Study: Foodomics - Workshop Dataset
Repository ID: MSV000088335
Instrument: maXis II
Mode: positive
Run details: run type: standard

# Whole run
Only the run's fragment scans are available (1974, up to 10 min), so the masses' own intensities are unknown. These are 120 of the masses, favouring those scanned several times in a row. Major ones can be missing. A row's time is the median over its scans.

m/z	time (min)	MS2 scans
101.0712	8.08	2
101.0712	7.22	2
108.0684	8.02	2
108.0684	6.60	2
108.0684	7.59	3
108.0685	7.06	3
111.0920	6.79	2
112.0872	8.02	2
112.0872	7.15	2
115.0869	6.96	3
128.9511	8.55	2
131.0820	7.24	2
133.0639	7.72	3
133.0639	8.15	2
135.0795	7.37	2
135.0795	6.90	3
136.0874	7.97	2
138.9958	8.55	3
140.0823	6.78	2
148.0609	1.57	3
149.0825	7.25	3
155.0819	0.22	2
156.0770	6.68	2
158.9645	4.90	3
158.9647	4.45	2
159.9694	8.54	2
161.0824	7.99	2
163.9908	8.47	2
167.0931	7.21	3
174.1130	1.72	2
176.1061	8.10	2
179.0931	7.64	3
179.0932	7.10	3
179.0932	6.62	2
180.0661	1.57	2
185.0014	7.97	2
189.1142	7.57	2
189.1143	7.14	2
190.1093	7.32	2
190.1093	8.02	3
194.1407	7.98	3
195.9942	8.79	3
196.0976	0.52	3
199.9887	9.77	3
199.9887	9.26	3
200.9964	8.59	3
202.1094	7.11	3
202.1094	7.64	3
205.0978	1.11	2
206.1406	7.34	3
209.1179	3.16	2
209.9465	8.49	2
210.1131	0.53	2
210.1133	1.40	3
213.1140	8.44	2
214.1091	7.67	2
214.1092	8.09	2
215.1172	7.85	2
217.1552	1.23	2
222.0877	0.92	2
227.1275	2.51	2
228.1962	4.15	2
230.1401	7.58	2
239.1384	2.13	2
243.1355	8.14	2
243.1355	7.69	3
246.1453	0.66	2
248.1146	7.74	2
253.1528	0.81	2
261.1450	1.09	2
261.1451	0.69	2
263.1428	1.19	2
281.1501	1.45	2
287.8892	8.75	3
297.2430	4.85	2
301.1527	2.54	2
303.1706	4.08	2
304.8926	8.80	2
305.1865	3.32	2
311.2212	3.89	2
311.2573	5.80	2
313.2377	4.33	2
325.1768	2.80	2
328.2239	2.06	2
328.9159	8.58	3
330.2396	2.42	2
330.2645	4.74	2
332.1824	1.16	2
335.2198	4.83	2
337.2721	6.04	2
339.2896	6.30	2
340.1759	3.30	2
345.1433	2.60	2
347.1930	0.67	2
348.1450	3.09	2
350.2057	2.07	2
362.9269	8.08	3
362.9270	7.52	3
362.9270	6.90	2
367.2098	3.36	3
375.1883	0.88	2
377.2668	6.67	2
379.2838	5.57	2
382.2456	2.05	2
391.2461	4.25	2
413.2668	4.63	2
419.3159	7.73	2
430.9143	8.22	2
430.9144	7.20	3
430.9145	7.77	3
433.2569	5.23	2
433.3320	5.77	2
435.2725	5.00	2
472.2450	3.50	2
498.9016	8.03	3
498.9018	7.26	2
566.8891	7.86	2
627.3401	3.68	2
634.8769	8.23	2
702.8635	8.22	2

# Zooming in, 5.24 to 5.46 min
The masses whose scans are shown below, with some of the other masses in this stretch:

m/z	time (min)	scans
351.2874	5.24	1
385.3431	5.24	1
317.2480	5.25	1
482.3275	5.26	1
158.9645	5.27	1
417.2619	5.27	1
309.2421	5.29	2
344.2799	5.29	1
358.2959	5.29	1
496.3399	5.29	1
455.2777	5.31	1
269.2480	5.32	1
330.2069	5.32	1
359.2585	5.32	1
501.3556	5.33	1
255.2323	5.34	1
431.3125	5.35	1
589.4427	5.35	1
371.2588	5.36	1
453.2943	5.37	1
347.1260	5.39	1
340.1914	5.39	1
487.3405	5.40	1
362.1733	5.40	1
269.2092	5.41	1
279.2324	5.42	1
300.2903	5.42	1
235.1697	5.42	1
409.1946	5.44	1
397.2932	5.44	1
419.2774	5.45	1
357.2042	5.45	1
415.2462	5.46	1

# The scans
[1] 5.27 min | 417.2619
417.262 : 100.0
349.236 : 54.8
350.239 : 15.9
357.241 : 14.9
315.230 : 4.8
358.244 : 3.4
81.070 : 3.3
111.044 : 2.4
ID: Ion C23H38NaO5+, likely [M+Na]+ of C23H38O5; structure open. (p = 0.85).
Peaks: m/z 417.262 C23H38NaO5+ precursor; m/z 357.241 C21H34NaO3+ (C2H4O2 lost); m/z 349.236 C19H34NaO4+ (C4H4O lost); m/z 315.230 C19H32NaO2+ (C4H6O3 lost); m/z 111.044 C6H7O2+; m/z 81.070 C6H9+

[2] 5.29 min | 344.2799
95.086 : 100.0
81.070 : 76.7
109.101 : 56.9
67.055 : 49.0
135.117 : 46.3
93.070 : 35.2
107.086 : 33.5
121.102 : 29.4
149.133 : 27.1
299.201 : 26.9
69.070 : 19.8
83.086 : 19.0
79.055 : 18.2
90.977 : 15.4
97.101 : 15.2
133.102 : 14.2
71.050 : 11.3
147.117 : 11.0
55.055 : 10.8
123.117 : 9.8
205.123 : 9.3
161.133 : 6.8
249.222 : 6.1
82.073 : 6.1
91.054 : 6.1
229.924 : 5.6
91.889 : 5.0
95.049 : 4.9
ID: Ion C19H38NO4+, likely [M+NH4]+ of C19H34O4; structure open. (p = 0.97).
Peaks: m/z 249.222 C17H29O+; m/z 161.133 C12H17+; m/z 149.133 C11H17+; m/z 147.117 C11H15+; m/z 135.117 C10H15+; m/z 133.102 C10H13+; m/z 123.117 C9H15+; m/z 121.102 C9H13+; m/z 109.101 C8H13+; m/z 107.086 C8H11+; m/z 97.101 C7H13+; m/z 95.086 C7H11+; m/z 95.049 C6H7O+; m/z 93.070 C7H9+; m/z 91.054 C7H7+; m/z 83.086 C6H11+; m/z 81.070 C6H9+; m/z 79.055 C6H7+; m/z 71.050 C4H7O+; m/z 69.070 C5H9+; m/z 67.055 C5H7+; m/z 55.055 C4H7+

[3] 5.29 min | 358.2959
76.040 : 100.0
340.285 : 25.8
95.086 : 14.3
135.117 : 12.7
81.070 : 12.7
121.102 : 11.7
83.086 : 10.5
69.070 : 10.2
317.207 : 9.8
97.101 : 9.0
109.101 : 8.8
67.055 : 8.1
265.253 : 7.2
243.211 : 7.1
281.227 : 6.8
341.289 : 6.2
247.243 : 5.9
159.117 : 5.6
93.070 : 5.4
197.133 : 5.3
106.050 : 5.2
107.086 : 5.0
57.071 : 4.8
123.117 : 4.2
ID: The ion is C20H40NO4+. (p = 1.00). Likely class: Carboxylic acids and derivatives.
Peaks: m/z 340.285 C20H38NO3+ (H2O lost); m/z 265.253 C18H33O+ (C2H7NO3 lost); m/z 247.243 C18H31+; m/z 243.211 C18H27+; m/z 159.117 C12H15+; m/z 135.117 C10H15+; m/z 123.117 C9H15+; m/z 121.102 C9H13+; m/z 109.101 C8H13+; m/z 107.086 C8H11+; m/z 106.050 C3H8NO3+; m/z 97.101 C7H13+; m/z 95.086 C7H11+; m/z 93.070 C7H9+; m/z 83.086 C6H11+; m/z 81.070 C6H9+; m/z 76.040 C2H6NO2+; m/z 69.070 C5H9+; m/z 67.055 C5H7+; m/z 57.071 C4H9+

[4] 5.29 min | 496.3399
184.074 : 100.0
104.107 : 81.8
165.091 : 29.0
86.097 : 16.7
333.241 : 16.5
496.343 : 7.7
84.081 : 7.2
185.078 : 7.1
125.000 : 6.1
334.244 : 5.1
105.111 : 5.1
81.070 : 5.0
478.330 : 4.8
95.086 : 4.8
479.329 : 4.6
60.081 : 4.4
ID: Lipid: LPC 16:0 (C24H50NO7P, [M+H]+).
Peaks: m/z 496.343 C24H51NO7P+ precursor; m/z 478.330 C24H49NO6P+ (H2O lost); m/z 184.074 C5H15NO4P+; m/z 165.091 C10H13O2+; m/z 125.000 C2H6O4P+; m/z 104.107 C5H14NO+; m/z 95.086 C7H11+; m/z 86.097 C5H12N+; m/z 84.081 C5H10N+; m/z 81.070 C6H9+; m/z 60.081 C3H10N+

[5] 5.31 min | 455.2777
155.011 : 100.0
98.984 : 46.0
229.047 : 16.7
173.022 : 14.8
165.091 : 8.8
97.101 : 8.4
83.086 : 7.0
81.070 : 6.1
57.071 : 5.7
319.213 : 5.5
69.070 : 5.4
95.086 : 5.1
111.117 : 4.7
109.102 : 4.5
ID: Ion C21H44O8P+, likely [M+H]+ of C21H43O8P; structure open. (p = 0.95). Likely class: Glycerophospholipids.
Peaks: m/z 229.047 C6H14O7P+; m/z 173.022 C3H10O6P+; m/z 165.091 C10H13O2+; m/z 155.011 C3H8O5P+; m/z 111.117 C8H15+; m/z 109.102 C8H13+; m/z 98.984 H4O4P+; m/z 97.101 C7H13+; m/z 95.086 C7H11+; m/z 83.086 C6H11+; m/z 81.070 C6H9+; m/z 69.070 C5H9+; m/z 57.071 C4H9+

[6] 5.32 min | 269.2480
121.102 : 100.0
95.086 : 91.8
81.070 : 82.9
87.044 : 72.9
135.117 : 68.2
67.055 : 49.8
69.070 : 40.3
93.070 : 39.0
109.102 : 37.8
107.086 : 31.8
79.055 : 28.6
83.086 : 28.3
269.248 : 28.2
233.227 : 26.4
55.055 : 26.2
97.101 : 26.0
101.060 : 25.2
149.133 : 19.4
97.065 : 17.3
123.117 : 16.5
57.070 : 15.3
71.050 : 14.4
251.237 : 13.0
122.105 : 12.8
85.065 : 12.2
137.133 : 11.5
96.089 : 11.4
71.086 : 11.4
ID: The ion is C17H33O2+. (p = 1.00).
Peaks: m/z 269.248 C17H33O2+ precursor; m/z 251.237 C17H31O+ (H2O lost); m/z 233.227 C17H29+ (2 H2O lost); m/z 137.133 C10H17+ (C7H16O2 lost); m/z 135.117 C10H15+; m/z 123.117 C9H15+ (C8H18O2 lost); m/z 121.102 C9H13+; m/z 109.102 C8H13+ (C9H20O2 lost); m/z 107.086 C8H11+; m/z 101.060 C5H9O2+ (C12H24 lost); m/z 97.101 C7H13+ (C10H20O2 lost); m/z 97.065 C6H9O+ (C11H24O lost); m/z 95.086 C7H11+ (C10H22O2 lost); m/z 93.070 C7H9+; m/z 87.044 C4H7O2+ (C13H26 lost); m/z 85.065 C5H9O+ (C12H24O lost); m/z 83.086 C6H11+ (C11H22O2 lost); m/z 81.070 C6H9+ (C11H24O2 lost); m/z 79.055 C6H7+; m/z 71.086 C5H11+ (C12H22O2 lost); m/z 71.050 C4H7O+ (C13H26O lost); m/z 69.070 C5H9+; m/z 67.055 C5H7+; m/z 57.070 C4H9+; m/z 55.055 C4H7+

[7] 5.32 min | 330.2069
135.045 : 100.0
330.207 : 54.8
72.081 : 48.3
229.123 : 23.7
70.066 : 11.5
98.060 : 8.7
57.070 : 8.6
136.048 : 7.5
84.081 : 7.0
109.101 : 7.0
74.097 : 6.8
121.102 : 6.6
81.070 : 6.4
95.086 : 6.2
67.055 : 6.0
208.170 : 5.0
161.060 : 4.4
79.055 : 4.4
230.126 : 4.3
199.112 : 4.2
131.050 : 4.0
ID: The ion is C20H28NO3+. (p = 1.00). Likely class: Benzodioxoles.
Peaks: m/z 330.207 C20H28NO3+ precursor; m/z 229.123 C15H17O2+ (C5H11NO lost); m/z 208.170 C13H22NO+ (C7H6O2 lost); m/z 199.112 C14H15O+ (C6H13NO2 lost); m/z 161.060 C10H9O2+ (C10H19NO lost); m/z 135.045 C8H7O2+ (C12H21NO lost); m/z 131.050 C9H7O+ (C11H21NO2 lost); m/z 121.102 C9H13+; m/z 109.101 C8H13+; m/z 98.060 C5H8NO+; m/z 95.086 C7H11+; m/z 84.081 C5H10N+; m/z 81.070 C6H9+; m/z 79.055 C6H7+; m/z 74.097 C4H12N+; m/z 72.081 C4H10N+; m/z 70.066 C4H8N+; m/z 67.055 C5H7+; m/z 57.070 C4H9+

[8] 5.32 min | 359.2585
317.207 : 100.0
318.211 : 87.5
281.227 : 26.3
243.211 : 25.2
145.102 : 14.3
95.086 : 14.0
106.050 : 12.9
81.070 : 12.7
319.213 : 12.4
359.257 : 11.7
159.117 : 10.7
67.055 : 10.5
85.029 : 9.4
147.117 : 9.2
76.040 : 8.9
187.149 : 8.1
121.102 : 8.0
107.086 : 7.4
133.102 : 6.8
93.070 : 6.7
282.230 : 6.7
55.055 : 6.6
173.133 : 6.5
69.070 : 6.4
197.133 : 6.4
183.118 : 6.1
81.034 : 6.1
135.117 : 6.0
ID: The ion is C23H35O3+. Much of the strong signal is not assigned to this ion.

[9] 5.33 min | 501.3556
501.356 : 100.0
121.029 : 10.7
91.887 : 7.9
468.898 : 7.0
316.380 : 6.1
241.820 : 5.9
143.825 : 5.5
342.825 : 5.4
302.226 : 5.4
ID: Ion formula probably C29H50NaO5+. Another ion of the same compound would help confirm this.

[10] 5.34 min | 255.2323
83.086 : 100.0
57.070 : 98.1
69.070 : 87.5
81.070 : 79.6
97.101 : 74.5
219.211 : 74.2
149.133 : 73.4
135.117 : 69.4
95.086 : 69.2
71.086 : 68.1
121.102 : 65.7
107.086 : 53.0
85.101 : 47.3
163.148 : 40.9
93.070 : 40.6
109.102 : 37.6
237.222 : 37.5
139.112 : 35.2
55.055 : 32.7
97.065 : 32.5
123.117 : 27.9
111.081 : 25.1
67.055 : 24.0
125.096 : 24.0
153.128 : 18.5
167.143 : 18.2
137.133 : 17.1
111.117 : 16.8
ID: The ion is C16H31O2+. (p = 1.00). Likely class: Fatty Acyls.
Peaks: m/z 237.222 C16H29O+ (H2O lost); m/z 219.211 C16H27+ (2 H2O lost); m/z 167.143 C11H19O+ (C5H12O lost); m/z 153.128 C10H17O+ (C6H14O lost); m/z 139.112 C9H15O+ (C7H16O lost); m/z 137.133 C10H17+ (C6H14O2 lost); m/z 135.117 C10H15+; m/z 125.096 C8H13O+ (C8H18O lost); m/z 123.117 C9H15+ (C7H16O2 lost); m/z 121.102 C9H13+; m/z 111.117 C8H15+ (C8H16O2 lost); m/z 111.081 C7H11O+ (C9H20O lost); m/z 109.102 C8H13+ (C8H18O2 lost); m/z 107.086 C8H11+; m/z 97.101 C7H13+ (C9H18O2 lost); m/z 97.065 C6H9O+ (C10H22O lost); m/z 95.086 C7H11+ (C9H20O2 lost); m/z 93.070 C7H9+; m/z 85.101 C6H13+ (C10H18O2 lost); m/z 83.086 C6H11+ (C10H20O2 lost); m/z 81.070 C6H9+ (C10H22O2 lost); m/z 71.086 C5H11+ (C11H20O2 lost); m/z 69.070 C5H9+ (C11H22O2 lost); m/z 67.055 C5H7+ (C11H24O2 lost); m/z 57.070 C4H9+ (C12H22O2 lost); m/z 55.055 C4H7+

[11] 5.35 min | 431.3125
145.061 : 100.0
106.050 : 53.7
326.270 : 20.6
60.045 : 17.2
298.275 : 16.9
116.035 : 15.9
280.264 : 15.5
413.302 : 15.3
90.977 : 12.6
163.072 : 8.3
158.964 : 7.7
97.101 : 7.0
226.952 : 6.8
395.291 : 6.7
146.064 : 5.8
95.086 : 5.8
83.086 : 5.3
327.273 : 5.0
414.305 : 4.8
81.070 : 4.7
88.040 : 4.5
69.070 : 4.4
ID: Ion C22H43N2O6+, likely [M+H]+ of C22H42N2O6; structure open. (p = 0.99). Likely class: Carboxylic acids and derivatives.
Peaks: m/z 413.302 C22H41N2O5+ (H2O lost); m/z 395.291 C22H39N2O4+ (2 H2O lost); m/z 326.270 C19H36NO3+ (C3H7NO3 lost); m/z 298.275 C18H36NO2+ (C4H7NO4 lost); m/z 280.264 C18H34NO+ (C4H9NO5 lost); m/z 163.072 C5H11N2O4+; m/z 145.061 C5H9N2O3+; m/z 116.035 C4H6NO3+; m/z 106.050 C3H8NO3+; m/z 97.101 C7H13+; m/z 95.086 C7H11+; m/z 88.040 C3H6NO2+; m/z 83.086 C6H11+; m/z 81.070 C6H9+; m/z 69.070 C5H9+; m/z 60.045 C2H6NO+

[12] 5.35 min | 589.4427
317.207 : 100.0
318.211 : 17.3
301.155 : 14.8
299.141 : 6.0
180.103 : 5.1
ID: Candidate ion formulas, none certain: C31H61N2O8+ 0.25. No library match.

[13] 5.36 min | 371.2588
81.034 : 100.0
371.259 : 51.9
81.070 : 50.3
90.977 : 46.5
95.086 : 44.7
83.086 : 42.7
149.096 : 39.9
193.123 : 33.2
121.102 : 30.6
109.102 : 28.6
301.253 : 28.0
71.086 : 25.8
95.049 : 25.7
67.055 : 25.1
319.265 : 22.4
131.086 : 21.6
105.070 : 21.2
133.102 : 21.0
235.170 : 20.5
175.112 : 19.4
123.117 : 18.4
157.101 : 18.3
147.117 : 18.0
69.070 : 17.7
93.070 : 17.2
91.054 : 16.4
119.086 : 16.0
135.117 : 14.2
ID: The ion is C24H35O3+. (p = 0.98).
Peaks: m/z 371.259 C24H35O3+ precursor; m/z 301.253 C21H33O+ (C3H2O2 lost); m/z 235.170 C15H23O2+ (C9H12O lost); m/z 193.123 C12H17O2+ (C12H18O lost); m/z 175.112 C12H15O+ (C12H20O2 lost); m/z 157.101 C12H13+; m/z 149.096 C10H13O+; m/z 147.117 C11H15+; m/z 135.117 C10H15+; m/z 133.102 C10H13+; m/z 131.086 C10H11+; m/z 123.117 C9H15+; m/z 121.102 C9H13+; m/z 119.086 C9H11+; m/z 109.102 C8H13+; m/z 105.070 C8H9+; m/z 95.086 C7H11+; m/z 95.049 C6H7O+; m/z 93.070 C7H9+; m/z 91.054 C7H7+; m/z 83.086 C6H11+; m/z 81.070 C6H9+; m/z 81.034 C5H5O+; m/z 71.086 C5H11+; m/z 69.070 C5H9+; m/z 67.055 C5H7+

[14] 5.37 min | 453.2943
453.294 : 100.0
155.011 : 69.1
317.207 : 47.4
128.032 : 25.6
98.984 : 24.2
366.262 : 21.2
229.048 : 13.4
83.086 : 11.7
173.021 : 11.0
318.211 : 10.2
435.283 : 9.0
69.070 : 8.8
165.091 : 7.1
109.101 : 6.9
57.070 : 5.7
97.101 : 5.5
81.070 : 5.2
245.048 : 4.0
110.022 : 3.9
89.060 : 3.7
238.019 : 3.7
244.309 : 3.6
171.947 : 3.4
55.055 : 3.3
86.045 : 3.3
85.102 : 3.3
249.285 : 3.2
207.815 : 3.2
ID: Comes out with scan 11, and the two masses fit one molecule, C22H42N2O6, as [M+H]+ there and [M+Na]+ here. The ion is then C22H42N2NaO6+.
Peaks: m/z 453.294 C22H42N2NaO6+ precursor; m/z 435.283 C22H40N2NaO5+ (H2O lost); m/z 366.262 C19H37NNaO4+ (C3H5NO2 lost); m/z 317.207 C15H29N2O5+ (C7H13NaO lost); m/z 165.091 C10H13O2+; m/z 128.032 C3H7NNaO3+; m/z 110.022 C3H5NNaO2+; m/z 109.101 C8H13+; m/z 97.101 C7H13+; m/z 85.102 C6H13+; m/z 83.086 C6H11+; m/z 81.070 C6H9+; m/z 69.070 C5H9+; m/z 57.070 C4H9+; m/z 55.055 C4H7+
Chance of each structure for C22H42N2O6 [M+Na]+: 0.05 N-3-hydroxy-13-methyl-hexadecanoyl glycyl-serine, CC(C)CCCCCCCCCCCC(O)CC(=O)NCC(=O)NC(CO)C(=O)O; 0.04 CCCCCCCCCCCCCCCC(=O)NC(CO)C(=O)NC(CO)C(=O)O (in silico); 0.03 CCCC(C)CCCCCCCCCC(O)CC(=O)NCC(=O)NC(CO)C(=O)O; 0.88 none of these

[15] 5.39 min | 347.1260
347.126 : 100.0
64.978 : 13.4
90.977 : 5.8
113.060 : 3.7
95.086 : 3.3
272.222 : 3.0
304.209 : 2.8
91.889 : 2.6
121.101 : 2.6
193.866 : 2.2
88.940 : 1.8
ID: The ion is C20H20NaO4+. Another ion of the same compound would help confirm this.

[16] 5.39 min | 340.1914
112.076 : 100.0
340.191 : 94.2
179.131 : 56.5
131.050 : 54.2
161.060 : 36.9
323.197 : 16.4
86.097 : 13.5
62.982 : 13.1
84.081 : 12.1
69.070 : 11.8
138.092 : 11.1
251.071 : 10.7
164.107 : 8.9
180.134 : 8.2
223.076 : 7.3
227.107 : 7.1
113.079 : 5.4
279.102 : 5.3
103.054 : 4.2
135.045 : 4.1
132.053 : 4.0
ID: The ion is C21H26NO3+. (p = 0.99). Likely class: Benzodioxoles.
Peaks: m/z 340.191 C21H26NO3+ precursor; m/z 227.107 C15H15O2+ (C6H11NO lost); m/z 223.076 C15H11O2+ (C6H15NO lost); m/z 179.131 C11H17NO+•; m/z 164.107 C10H14NO+ (C11H12O2 lost); m/z 161.060 C10H9O2+ (C11H17NO lost); m/z 138.092 C8H12NO+; m/z 135.045 C8H7O2+; m/z 131.050 C9H7O+; m/z 112.076 C6H10NO+; m/z 103.054 C8H7+; m/z 86.097 C5H12N+; m/z 84.081 C5H10N+; m/z 69.070 C5H9+

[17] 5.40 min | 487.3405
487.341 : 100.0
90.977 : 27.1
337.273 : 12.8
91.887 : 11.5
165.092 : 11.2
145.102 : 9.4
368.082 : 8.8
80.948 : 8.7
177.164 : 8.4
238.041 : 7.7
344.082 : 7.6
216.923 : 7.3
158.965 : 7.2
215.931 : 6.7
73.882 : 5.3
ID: Low-mass fragments fit 165.092 C10H13O2+, 145.102 C11H13+. Formula: undetermined. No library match.

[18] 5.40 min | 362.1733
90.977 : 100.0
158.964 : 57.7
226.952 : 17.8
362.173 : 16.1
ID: The ion is C21H25NNaO3+. Another ion of the same compound would help confirm this. Much of the strong signal is not assigned to this ion.

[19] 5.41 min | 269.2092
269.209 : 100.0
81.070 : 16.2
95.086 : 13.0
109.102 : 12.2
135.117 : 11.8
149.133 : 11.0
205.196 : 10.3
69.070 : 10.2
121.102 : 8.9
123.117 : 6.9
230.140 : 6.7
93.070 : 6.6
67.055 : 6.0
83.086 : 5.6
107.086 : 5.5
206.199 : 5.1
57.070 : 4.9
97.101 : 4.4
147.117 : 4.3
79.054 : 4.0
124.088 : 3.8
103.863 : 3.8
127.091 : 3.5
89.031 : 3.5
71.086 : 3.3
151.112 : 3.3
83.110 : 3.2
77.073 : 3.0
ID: Low-mass fragments fit 124.088 C6H10N3+, 71.086 C5H11+, 69.070 C5H9+, 67.055 C5H7+, 57.070 C4H9+. Candidate ion formulas, none certain: C12H25N6O+ 0.20. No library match.

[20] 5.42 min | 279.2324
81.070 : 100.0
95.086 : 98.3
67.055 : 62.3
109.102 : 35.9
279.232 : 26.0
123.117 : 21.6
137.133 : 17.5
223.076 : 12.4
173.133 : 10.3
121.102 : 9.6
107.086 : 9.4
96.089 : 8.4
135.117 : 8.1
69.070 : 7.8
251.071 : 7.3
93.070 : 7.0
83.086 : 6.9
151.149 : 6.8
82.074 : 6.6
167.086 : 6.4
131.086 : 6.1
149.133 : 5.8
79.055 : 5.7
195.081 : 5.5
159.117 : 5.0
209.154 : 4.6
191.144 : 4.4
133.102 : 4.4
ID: The ion is C18H31O2+. (p = 1.00). Likely class: Fatty Acyls.
Peaks: m/z 279.232 C18H31O2+ precursor; m/z 209.154 C13H21O2+ (C5H10 lost); m/z 191.144 C13H19O+ (C5H12O lost); m/z 151.149 C11H19+ (C7H12O2 lost); m/z 149.133 C11H17+ (C7H14O2 lost); m/z 137.133 C10H17+ (C8H14O2 lost); m/z 135.117 C10H15+ (C8H16O2 lost); m/z 133.102 C10H13+ (C8H18O2 lost); m/z 131.086 C10H11+; m/z 123.117 C9H15+ (C9H16O2 lost); m/z 121.102 C9H13+ (C9H18O2 lost); m/z 109.102 C8H13+ (C10H18O2 lost); m/z 107.086 C8H11+ (C10H20O2 lost); m/z 95.086 C7H11+ (C11H20O2 lost); m/z 93.070 C7H9+ (C11H22O2 lost); m/z 83.086 C6H11+ (C12H20O2 lost); m/z 81.070 C6H9+ (C12H22O2 lost); m/z 79.055 C6H7+; m/z 69.070 C5H9+; m/z 67.055 C5H7+

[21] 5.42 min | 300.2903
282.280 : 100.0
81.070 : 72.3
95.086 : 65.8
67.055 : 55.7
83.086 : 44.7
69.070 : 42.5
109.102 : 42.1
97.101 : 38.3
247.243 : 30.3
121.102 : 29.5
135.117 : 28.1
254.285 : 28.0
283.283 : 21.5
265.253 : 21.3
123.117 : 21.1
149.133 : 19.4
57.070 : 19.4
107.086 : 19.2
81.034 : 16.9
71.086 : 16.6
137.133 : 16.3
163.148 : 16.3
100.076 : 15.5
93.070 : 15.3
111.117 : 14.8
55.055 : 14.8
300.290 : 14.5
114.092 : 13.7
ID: The ion is C18H38NO2+. (p = 1.00).
Peaks: m/z 300.290 C18H38NO2+ precursor; m/z 282.280 C18H36NO+ (H2O lost); m/z 265.253 C18H33O+ (H2O + NH3 lost); m/z 254.285 C17H36N+ (CH2O2 lost); m/z 247.243 C18H31+ (2 H2O + NH3 lost); m/z 163.148 C12H19+; m/z 149.133 C11H17+; m/z 137.133 C10H17+; m/z 135.117 C10H15+; m/z 123.117 C9H15+; m/z 121.102 C9H13+; m/z 111.117 C8H15+ (C10H23NO2 lost); m/z 109.102 C8H13+; m/z 107.086 C8H11+; m/z 97.101 C7H13+; m/z 95.086 C7H11+; m/z 93.070 C7H9+; m/z 83.086 C6H11+; m/z 81.070 C6H9+; m/z 81.034 C5H5O+; m/z 71.086 C5H11+; m/z 69.070 C5H9+; m/z 67.055 C5H7+; m/z 57.070 C4H9+; m/z 55.055 C4H7+

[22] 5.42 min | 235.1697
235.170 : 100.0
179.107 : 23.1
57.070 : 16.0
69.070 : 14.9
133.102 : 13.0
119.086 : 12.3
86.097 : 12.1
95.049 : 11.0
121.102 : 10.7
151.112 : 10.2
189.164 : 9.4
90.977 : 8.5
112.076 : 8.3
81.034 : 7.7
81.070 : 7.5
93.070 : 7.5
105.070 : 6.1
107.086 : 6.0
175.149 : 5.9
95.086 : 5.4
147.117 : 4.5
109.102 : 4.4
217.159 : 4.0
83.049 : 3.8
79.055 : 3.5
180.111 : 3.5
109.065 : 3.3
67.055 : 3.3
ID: Neutral losses: H2O to 217.159, CH2O2 to 189.164, C4H8 to 179.107, C2H4O2 to 175.149. Low-mass fragments fit 151.112 C10H15O+, 147.117 C11H15+, 133.102 C10H13+, 121.102 C9H13+, 119.086 C9H11+, 109.102 C8H13+, 109.065 C7H9O+, 107.086 C8H11+, 105.070 C8H9+, 95.086 C7H11+, 95.049 C6H7O+, 93.070 C7H9+, 86.097 C5H12N+, 83.049 C5H7O+, 81.070 C6H9+, 81.034 C5H5O+, 79.055 C6H7+, 69.070 C5H9+, 67.055 C5H7+, 57.070 C4H9+. Commonly read as 86.097 (leucine or isoleucine immonium), though other structures fit. Formula: undetermined. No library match.

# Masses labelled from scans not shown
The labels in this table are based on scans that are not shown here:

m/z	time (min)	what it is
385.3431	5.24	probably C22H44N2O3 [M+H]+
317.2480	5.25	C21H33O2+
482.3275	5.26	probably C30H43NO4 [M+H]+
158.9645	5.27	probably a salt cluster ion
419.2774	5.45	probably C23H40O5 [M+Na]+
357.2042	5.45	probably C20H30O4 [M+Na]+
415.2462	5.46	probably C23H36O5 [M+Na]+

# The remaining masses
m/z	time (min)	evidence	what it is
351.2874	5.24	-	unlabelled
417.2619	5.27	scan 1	probably C23H38O5 [M+Na]+
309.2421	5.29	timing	probably [M+H-H2O]+ of the molecule that gives 344.2799 (C19H34O4)
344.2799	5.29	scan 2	probably C19H34O4 [M+NH4]+
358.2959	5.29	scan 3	C20H40NO4+
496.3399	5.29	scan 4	LPC 16:0, C24H50NO7P [M+H]+
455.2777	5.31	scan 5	probably C21H43O8P [M+H]+
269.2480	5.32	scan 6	C17H33O2+
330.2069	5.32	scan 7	C20H28NO3+
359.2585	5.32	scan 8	probably C23H35O3+ (the spectrum may be mixed)
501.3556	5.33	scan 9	tentatively C29H50NaO5+
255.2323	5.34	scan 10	C16H31O2+
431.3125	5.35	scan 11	probably C22H42N2O6 [M+H]+
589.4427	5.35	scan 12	unlabelled
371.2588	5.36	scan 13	C24H35O3+
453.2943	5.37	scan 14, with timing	probably [M+Na]+ of the molecule that gives 431.3125 (C22H42N2O6)
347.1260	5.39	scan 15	probably C20H20NaO4+
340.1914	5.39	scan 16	C21H26NO3+
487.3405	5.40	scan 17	unlabelled
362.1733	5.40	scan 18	probably C21H25NNaO3+ (the spectrum may be mixed)
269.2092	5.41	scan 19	unlabelled
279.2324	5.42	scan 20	C18H31O2+
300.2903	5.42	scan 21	C18H38NO2+
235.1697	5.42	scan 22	unlabelled
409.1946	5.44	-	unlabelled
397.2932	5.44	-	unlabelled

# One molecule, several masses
- At 5.29 min, 2 masses probably come from one molecule, C19H34O4: 344.2799 [M+NH4]+ and 309.2421 [M+H-H2O]+.
- At 5.35 min, 2 masses probably come from one molecule, C22H42N2O6: 431.3125 [M+H]+ and 453.2943 [M+Na]+.